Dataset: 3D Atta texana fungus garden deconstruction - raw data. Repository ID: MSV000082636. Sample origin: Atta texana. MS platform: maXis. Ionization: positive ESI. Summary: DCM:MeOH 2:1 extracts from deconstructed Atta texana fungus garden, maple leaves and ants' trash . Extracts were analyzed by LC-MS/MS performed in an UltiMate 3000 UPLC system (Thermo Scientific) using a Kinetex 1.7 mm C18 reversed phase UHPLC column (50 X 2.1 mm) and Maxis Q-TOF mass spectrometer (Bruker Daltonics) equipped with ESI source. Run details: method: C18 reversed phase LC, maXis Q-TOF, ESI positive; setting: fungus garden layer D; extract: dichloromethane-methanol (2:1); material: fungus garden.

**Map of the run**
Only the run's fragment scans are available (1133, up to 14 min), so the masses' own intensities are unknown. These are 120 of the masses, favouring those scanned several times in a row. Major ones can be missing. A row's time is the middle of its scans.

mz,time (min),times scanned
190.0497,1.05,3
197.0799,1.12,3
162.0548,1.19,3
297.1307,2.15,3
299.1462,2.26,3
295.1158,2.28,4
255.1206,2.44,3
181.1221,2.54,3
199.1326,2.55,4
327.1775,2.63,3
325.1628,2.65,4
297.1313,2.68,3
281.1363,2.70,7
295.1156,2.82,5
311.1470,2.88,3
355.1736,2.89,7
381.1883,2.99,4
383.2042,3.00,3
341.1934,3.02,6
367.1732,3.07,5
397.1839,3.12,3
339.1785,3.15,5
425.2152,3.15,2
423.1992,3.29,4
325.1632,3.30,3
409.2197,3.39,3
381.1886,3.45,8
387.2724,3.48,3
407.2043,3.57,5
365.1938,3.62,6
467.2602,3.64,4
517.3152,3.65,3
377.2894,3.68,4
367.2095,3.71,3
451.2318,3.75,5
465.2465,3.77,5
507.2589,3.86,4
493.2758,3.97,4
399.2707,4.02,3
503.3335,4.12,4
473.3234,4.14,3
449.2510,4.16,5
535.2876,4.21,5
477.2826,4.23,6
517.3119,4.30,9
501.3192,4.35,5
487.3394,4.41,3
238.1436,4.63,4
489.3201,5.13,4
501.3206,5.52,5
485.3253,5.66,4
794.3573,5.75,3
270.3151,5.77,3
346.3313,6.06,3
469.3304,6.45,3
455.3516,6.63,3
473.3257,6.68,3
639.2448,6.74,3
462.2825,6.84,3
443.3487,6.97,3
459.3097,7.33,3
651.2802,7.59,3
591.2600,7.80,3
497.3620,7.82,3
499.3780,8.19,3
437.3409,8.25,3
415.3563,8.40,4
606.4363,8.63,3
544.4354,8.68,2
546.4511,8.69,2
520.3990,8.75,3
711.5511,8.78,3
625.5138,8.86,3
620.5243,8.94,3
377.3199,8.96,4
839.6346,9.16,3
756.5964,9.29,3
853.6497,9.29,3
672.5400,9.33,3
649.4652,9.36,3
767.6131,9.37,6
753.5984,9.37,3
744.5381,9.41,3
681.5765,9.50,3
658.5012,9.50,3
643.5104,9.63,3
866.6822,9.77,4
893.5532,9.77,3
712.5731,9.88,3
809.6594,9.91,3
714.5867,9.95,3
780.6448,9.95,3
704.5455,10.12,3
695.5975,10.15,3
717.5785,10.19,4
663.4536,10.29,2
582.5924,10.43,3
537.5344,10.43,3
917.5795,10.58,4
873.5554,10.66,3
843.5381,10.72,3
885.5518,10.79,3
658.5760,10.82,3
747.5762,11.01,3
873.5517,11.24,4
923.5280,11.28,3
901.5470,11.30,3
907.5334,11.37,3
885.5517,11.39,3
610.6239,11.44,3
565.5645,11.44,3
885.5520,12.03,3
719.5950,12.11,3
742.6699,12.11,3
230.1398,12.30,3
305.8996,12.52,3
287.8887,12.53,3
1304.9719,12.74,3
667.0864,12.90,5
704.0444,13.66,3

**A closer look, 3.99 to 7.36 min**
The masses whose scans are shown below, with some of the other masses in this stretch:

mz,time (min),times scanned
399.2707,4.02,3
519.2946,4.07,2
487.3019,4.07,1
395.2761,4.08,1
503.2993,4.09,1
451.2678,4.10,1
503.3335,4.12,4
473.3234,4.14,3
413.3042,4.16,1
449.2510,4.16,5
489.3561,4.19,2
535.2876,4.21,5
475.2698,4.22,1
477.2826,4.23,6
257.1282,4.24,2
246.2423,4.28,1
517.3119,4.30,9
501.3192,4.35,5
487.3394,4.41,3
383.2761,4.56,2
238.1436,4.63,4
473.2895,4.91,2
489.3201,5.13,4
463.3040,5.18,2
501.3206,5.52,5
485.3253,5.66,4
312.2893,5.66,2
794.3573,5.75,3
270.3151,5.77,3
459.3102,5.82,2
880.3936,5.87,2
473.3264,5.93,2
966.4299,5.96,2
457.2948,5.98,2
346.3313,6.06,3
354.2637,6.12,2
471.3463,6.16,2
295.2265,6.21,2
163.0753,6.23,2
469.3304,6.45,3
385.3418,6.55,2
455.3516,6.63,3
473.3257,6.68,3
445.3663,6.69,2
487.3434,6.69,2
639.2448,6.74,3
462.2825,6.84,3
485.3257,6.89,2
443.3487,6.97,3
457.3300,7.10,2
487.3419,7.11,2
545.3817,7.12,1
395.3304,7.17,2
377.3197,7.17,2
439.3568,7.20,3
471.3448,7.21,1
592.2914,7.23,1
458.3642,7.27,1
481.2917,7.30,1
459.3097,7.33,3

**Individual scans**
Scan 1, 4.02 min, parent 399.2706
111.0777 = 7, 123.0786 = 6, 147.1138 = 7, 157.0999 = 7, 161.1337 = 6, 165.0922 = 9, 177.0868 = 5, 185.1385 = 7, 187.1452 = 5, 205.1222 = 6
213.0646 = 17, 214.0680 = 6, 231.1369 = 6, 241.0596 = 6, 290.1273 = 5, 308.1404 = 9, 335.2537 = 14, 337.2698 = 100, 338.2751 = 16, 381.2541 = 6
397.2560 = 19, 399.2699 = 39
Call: Best ion formula, uncertain: C20H40NaO6+. A better scan would help confirm this.
Peak assignments:
111.0777: C5H12NaO+
123.0786: C6H12NaO+
205.1222: C13H17O2+
335.2537: C19H36NaO3+ (loss of CH2O2 + H2O)
337.2698: C19H38NaO3+ (loss of CH2O3)
399.2699: C20H40NaO6+ (precursor)

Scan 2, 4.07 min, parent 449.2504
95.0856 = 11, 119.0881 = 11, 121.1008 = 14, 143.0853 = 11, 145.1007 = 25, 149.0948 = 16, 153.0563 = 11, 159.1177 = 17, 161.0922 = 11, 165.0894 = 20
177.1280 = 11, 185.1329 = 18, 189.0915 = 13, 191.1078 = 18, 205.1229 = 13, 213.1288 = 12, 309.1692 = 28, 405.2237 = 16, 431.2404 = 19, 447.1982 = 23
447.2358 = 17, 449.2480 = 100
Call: Best ion formula, uncertain: C23H38NaO7+.
Peak assignments:
95.0856: C7H11+
143.0853: C11H11+
145.1007: C11H13+
165.0894: C8H14NaO2+
177.1280: C12H17O+
185.1329: C14H17+
189.0915: C12H13O2+
205.1229: C13H17O2+
309.1692: C17H25O5+ (loss of C6H13NaO2)
405.2237: C21H34NaO6+ (loss of C2H4O)
431.2404: C23H36NaO6+ (loss of H2O)
449.2480: C23H38NaO7+ (precursor)

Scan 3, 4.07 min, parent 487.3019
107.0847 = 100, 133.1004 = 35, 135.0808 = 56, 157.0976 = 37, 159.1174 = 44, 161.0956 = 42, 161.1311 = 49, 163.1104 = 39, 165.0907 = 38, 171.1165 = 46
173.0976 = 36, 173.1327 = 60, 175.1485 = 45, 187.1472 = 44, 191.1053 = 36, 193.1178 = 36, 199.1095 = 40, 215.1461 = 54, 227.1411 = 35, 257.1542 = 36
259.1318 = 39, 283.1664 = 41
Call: Best ion formula, uncertain: C27H44NaO6+.
Peak assignments:
107.0847: C8H11+
133.1004: C10H13+
135.0808: C9H11O+
159.1174: C12H15+
161.0956: C11H13O+
165.0907: C10H13O2+
171.1165: C13H15+
173.1327: C13H17+
175.1485: C13H19+
187.1472: C14H19+
199.1095: C12H16NaO+
227.1411: C14H20NaO+
257.1542: C17H21O2+
259.1318: C16H19O3+
283.1664: C17H24NaO2+

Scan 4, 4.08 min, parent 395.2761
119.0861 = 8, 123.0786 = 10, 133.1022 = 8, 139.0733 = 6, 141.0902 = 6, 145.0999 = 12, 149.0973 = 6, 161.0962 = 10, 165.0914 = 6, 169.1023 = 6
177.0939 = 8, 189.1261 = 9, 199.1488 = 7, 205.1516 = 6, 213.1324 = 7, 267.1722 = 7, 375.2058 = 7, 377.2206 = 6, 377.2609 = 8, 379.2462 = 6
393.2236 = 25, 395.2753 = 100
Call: Best ion formula, uncertain: C21H40NaO5+. Another ion of the same compound would help confirm this.

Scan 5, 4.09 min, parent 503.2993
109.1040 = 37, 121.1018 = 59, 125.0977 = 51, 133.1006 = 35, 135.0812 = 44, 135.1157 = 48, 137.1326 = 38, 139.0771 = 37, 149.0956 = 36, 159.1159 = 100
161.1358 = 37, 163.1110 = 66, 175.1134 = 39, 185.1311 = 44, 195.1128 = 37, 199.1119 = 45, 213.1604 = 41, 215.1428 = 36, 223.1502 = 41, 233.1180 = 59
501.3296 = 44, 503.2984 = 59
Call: Best ion formula, uncertain: C29H43O7+.

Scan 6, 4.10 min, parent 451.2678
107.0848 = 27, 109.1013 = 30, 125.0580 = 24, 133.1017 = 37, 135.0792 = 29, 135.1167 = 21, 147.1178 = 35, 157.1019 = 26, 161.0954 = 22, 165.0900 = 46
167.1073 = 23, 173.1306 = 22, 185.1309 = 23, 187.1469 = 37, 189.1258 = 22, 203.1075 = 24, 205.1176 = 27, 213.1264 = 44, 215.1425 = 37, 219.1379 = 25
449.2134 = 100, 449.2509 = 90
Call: Best ion formula, uncertain: C25H39O7+.

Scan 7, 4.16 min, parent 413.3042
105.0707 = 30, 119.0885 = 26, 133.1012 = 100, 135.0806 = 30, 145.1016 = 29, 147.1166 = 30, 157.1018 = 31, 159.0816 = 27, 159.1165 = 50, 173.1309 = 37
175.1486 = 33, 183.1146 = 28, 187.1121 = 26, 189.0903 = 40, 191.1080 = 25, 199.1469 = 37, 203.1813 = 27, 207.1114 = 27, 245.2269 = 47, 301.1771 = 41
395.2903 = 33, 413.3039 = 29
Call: Composition C27H41O3+; not identified further.

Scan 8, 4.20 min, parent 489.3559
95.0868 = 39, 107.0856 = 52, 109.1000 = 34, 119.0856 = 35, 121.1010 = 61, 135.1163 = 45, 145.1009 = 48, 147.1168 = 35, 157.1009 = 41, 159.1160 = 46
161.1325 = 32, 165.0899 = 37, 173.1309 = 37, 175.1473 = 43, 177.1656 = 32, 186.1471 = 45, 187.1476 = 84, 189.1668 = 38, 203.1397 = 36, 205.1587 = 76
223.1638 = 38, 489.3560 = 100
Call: Likely formula C30H48O5 ([M+H]+, ion C30H49O5+).
Peak assignments:
107.0856: C8H11+
119.0856: C9H11+
135.1163: C10H15+
145.1009: C11H13+
147.1168: C11H15+
157.1009: C12H13+
159.1160: C12H15+
161.1325: C12H17+
165.0899: C10H13O2+
175.1473: C13H19+
187.1476: C14H19+
205.1587: C14H21O+
489.3560: C30H49O5+ (precursor)
Chance of each structure for C30H48O5 [M+H]+:
euscaphic acid, CC1CCC2(C(=O)O)CCC3(C)C(=CCC4C5(C)CC(O)C(O)C(C)(C)C5CCC43C)C2C1(C)O (35%)
something else (65%)

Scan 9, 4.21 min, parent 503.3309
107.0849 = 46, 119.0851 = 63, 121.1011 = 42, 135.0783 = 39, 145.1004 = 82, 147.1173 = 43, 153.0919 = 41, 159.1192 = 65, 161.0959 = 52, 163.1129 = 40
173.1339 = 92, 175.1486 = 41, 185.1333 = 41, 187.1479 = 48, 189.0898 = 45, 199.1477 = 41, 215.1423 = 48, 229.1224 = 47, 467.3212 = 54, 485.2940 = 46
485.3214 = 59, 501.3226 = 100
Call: Best ion formula, uncertain: C28H48NaO6+. A better scan would help confirm this.
Peak assignments:
107.0849: C8H11+
119.0851: C9H11+
135.0783: C7H12NaO+
145.1004: C11H13+
147.1173: C11H15+
161.0959: C11H13O+
175.1486: C13H19+
185.1333: C14H17+
187.1479: C14H19+
189.0898: C12H13O2+
199.1477: C15H19+
215.1423: C15H19O+
229.1224: C15H17O2+
485.3214: C28H46NaO5+ (loss of H2O)

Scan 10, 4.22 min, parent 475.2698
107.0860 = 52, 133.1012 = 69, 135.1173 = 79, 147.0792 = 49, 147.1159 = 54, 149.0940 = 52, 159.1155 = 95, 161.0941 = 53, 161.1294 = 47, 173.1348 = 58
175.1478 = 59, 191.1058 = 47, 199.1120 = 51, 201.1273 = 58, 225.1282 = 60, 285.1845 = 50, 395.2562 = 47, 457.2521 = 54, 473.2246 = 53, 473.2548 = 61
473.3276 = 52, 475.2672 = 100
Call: Best ion formula, uncertain: C27H39O7+. A better scan would help confirm this.
Peak assignments:
107.0860: C8H11+
133.1012: C10H13+
135.1173: C10H15+
147.1159: C11H15+
175.1478: C13H19+
191.1058: C12H15O2+
199.1120: C14H15O+
201.1273: C14H17O+
225.1282: C16H17O+
285.1845: C19H25O2+ (loss of C8H14O5)
395.2562: C26H35O3+ (loss of CH4O4)
475.2672: C27H39O7+ (precursor)

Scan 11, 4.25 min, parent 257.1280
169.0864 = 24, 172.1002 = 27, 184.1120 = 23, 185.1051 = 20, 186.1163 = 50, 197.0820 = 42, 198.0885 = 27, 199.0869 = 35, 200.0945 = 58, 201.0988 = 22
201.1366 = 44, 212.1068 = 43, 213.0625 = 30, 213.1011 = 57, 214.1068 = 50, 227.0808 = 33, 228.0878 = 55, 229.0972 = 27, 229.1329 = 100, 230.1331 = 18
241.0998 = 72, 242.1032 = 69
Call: Composition C15H17N2O2+; not identified further. A better scan would help confirm this.

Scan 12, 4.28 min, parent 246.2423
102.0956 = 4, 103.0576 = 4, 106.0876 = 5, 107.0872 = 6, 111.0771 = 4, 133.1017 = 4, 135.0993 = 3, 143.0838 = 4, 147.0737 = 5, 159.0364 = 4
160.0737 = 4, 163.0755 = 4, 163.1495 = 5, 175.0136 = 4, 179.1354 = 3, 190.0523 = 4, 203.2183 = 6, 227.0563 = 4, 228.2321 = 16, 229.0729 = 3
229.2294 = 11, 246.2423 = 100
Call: Composition C14H32NO2+; not identified further.

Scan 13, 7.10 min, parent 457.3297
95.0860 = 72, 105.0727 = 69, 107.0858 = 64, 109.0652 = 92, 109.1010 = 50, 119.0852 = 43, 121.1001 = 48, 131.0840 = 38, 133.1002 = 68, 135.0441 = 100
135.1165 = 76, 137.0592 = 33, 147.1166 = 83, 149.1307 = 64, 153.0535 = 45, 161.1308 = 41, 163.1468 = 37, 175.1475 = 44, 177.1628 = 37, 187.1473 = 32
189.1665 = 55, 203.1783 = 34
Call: Composition C29H45O4+; not identified further. A better scan would help confirm this.
Peak assignments:
95.0860: C7H11+
107.0858: C8H11+
109.0652: C7H9O+
109.1010: C8H13+
119.0852: C9H11+
133.1002: C10H13+
135.0441: C8H7O2+
135.1165: C10H15+
137.0592: C8H9O2+
147.1166: C11H15+
175.1475: C13H19+
177.1628: C13H21+
187.1473: C14H19+
203.1783: C15H23+

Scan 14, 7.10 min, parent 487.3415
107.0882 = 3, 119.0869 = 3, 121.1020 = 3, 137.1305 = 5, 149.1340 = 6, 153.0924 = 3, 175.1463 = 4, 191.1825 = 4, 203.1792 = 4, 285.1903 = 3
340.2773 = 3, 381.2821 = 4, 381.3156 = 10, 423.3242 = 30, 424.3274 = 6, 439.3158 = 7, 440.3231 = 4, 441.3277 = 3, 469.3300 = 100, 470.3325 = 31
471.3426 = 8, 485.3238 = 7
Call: Composition C30H47O5+; not identified further. A better scan would help confirm this.
Peak assignments:
381.3156: C27H41O+ (loss of C3H6O4)
423.3242: C29H43O2+ (loss of CH2O2 + H2O)
469.3300: C30H45O4+ (loss of H2O)

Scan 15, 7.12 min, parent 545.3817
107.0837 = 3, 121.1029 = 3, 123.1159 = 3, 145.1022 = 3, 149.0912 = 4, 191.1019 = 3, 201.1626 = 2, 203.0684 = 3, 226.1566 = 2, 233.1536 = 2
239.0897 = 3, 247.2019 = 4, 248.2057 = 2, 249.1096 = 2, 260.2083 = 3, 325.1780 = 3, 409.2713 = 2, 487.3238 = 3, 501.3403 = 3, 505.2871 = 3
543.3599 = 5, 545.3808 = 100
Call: Best ion formula, uncertain: C33H53O6+. A better scan would help confirm this.

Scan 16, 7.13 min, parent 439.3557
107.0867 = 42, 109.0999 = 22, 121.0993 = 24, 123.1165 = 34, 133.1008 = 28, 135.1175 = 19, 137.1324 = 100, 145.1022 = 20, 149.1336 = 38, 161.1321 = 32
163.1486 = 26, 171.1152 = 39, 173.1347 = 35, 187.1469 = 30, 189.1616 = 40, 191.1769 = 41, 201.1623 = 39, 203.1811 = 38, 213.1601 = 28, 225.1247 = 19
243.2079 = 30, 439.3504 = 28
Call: Composition C30H47O2+; not identified further.

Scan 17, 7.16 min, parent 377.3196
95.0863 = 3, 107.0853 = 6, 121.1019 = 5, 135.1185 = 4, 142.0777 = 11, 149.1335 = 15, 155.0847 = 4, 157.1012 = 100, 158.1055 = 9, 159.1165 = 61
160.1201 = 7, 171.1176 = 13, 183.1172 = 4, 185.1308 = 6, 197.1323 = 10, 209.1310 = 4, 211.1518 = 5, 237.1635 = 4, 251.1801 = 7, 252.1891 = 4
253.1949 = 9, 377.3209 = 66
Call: Best ion formula, uncertain: C28H41+.
Peak assignments:
107.0853: C8H11+
142.0777: C11H10+•
157.1012: C12H13+
159.1165: C12H15+
171.1176: C13H15+
183.1172: C14H15+ (loss of C14H26)
197.1323: C15H17+ (loss of C13H24)
251.1801: C19H23+ (loss of C9H18)
253.1949: C19H25+ (loss of C9H16)
377.3209: C28H41+ (precursor)

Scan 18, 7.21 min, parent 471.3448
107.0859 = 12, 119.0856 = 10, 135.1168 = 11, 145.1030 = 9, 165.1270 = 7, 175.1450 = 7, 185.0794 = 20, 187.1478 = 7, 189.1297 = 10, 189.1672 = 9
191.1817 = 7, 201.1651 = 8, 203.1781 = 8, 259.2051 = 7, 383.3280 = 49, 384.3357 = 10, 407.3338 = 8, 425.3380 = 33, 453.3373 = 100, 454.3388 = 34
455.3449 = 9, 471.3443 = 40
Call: Composition C30H47O4+; not identified further. A better scan would help confirm this.

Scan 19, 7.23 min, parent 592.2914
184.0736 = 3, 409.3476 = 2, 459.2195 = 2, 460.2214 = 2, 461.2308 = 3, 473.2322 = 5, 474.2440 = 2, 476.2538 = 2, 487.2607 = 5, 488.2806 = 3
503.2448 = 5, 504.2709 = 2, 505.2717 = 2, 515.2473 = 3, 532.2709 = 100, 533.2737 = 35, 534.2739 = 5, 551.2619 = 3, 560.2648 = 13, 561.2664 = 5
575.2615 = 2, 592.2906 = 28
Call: Likely formula C35H37N5O4 ([M+H]+, ion C35H38N5O4+).
Peak assignments:
473.2322: C31H29N4O+ (loss of C4H9NO3)
503.2448: C32H31N4O2+ (loss of C3H7NO2)
532.2709: C33H34N5O2+ (loss of C2H4O2)
560.2648: C34H34N5O3+ (loss of CH4O)
592.2906: C35H38N5O4+ (precursor)

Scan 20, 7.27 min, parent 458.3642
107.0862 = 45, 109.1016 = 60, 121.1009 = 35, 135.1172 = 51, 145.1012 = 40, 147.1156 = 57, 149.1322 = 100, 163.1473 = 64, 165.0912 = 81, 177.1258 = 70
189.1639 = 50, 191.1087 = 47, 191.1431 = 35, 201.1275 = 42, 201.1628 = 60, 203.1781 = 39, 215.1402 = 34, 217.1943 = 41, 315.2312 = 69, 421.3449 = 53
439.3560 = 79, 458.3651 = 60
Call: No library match. No formula scored well. Small ions: 163.1473 C12H19+, 149.1322 C11H17+, 145.1012 C11H13+, 135.1172 C10H15+, 109.1016 C8H13+, 107.0862 C8H11+.

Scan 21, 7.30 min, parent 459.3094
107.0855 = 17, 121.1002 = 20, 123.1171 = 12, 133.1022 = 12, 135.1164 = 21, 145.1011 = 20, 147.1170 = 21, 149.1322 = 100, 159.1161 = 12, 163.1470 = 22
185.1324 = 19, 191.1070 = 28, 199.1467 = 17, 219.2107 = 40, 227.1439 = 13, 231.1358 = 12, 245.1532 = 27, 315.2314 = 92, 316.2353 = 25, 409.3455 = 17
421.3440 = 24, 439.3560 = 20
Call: Likely formula C28H42O5 ([M+H]+, ion C28H43O5+).
Peak assignments:
107.0855: C8H11+
123.1171: C9H15+
135.1164: C10H15+
145.1011: C11H13+
147.1170: C11H15+
149.1322: C11H17+
159.1161: C12H15+
185.1324: C14H17+
191.1070: C12H15O2+
219.2107: C16H27+
227.1439: C16H19O+
245.1532: C16H21O2+
315.2314: C21H31O2+ (loss of C7H12O3)
Chance of each structure for C28H42O5 [M+H]+:
Chaxine B, CC(C)C(C)C=CC(C)C1CCC2C(=CC(=O)OC3(C)CCC(O)CC3=O)C(=O)CCC21C (19%)
something else (81%)

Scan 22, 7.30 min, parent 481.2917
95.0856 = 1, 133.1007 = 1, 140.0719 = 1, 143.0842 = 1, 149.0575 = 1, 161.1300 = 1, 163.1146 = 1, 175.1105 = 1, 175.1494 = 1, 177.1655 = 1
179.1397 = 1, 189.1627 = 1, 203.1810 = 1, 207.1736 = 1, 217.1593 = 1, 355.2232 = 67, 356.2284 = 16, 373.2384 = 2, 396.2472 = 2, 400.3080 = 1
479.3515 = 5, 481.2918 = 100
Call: Appears at about the same time as scan 21, and together they fit one molecule, C28H42O5, as [M+H]+ there and [M+Na]+ here. That would make the ion C28H42NaO5+.
Peak assignments:
355.2232: C21H32NaO3+ (loss of C7H10O2)
481.2918: C28H42NaO5+ (precursor)

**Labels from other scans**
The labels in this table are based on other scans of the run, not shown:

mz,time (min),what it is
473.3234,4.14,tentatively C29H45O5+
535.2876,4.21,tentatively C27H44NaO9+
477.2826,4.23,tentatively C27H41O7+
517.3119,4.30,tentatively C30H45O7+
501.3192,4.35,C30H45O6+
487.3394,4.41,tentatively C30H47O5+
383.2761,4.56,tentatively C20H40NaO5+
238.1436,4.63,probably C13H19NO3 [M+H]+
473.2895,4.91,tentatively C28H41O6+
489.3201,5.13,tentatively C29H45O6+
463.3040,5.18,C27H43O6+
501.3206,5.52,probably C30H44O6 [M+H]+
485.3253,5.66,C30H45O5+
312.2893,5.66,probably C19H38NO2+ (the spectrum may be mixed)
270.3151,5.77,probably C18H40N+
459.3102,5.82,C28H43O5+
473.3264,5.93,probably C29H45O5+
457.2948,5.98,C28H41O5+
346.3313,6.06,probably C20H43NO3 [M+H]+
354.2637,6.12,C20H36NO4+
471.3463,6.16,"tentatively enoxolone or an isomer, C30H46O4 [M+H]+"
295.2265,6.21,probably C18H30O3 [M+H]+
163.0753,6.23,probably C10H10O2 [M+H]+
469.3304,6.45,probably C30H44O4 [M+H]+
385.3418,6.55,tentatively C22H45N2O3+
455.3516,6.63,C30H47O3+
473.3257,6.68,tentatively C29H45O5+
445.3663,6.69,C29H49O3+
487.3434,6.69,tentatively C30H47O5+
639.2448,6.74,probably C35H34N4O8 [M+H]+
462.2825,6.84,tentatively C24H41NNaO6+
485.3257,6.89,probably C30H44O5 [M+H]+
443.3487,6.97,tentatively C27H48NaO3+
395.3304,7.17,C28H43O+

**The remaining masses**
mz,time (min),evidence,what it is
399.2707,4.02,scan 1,tentatively C20H40NaO6+
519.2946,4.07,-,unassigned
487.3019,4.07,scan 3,tentatively C27H44NaO6+
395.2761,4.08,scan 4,tentatively C21H40NaO5+
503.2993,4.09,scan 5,tentatively C29H43O7+
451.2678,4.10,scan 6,tentatively C25H39O7+
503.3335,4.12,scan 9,tentatively C28H48NaO6+
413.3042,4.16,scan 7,probably C27H41O3+
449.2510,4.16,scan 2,tentatively C23H38NaO7+
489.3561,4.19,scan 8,probably C30H48O5 [M+H]+
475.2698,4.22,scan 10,tentatively C27H39O7+
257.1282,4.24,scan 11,probably C15H17N2O2+
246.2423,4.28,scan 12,probably C14H32NO2+
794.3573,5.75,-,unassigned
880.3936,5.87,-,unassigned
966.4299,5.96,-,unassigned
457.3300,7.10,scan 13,probably C29H45O4+
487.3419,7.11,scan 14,probably C30H47O5+
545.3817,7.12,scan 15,tentatively C33H53O6+
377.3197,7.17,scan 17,tentatively C28H41+
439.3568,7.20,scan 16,probably C30H47O2+
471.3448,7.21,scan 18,probably C30H47O4+
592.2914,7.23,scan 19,probably C35H37N5O4 [M+H]+
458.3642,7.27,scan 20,unassigned
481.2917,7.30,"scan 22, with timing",probably [M+Na]+ of the molecule that gives 459.3097 (C28H42O5)
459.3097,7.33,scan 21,probably C28H42O5 [M+H]+

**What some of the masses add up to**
- At 7.33 min, 2 masses probably come from one molecule, C28H42O5: 459.3097 [M+H]+ and 481.2917 [M+Na]+.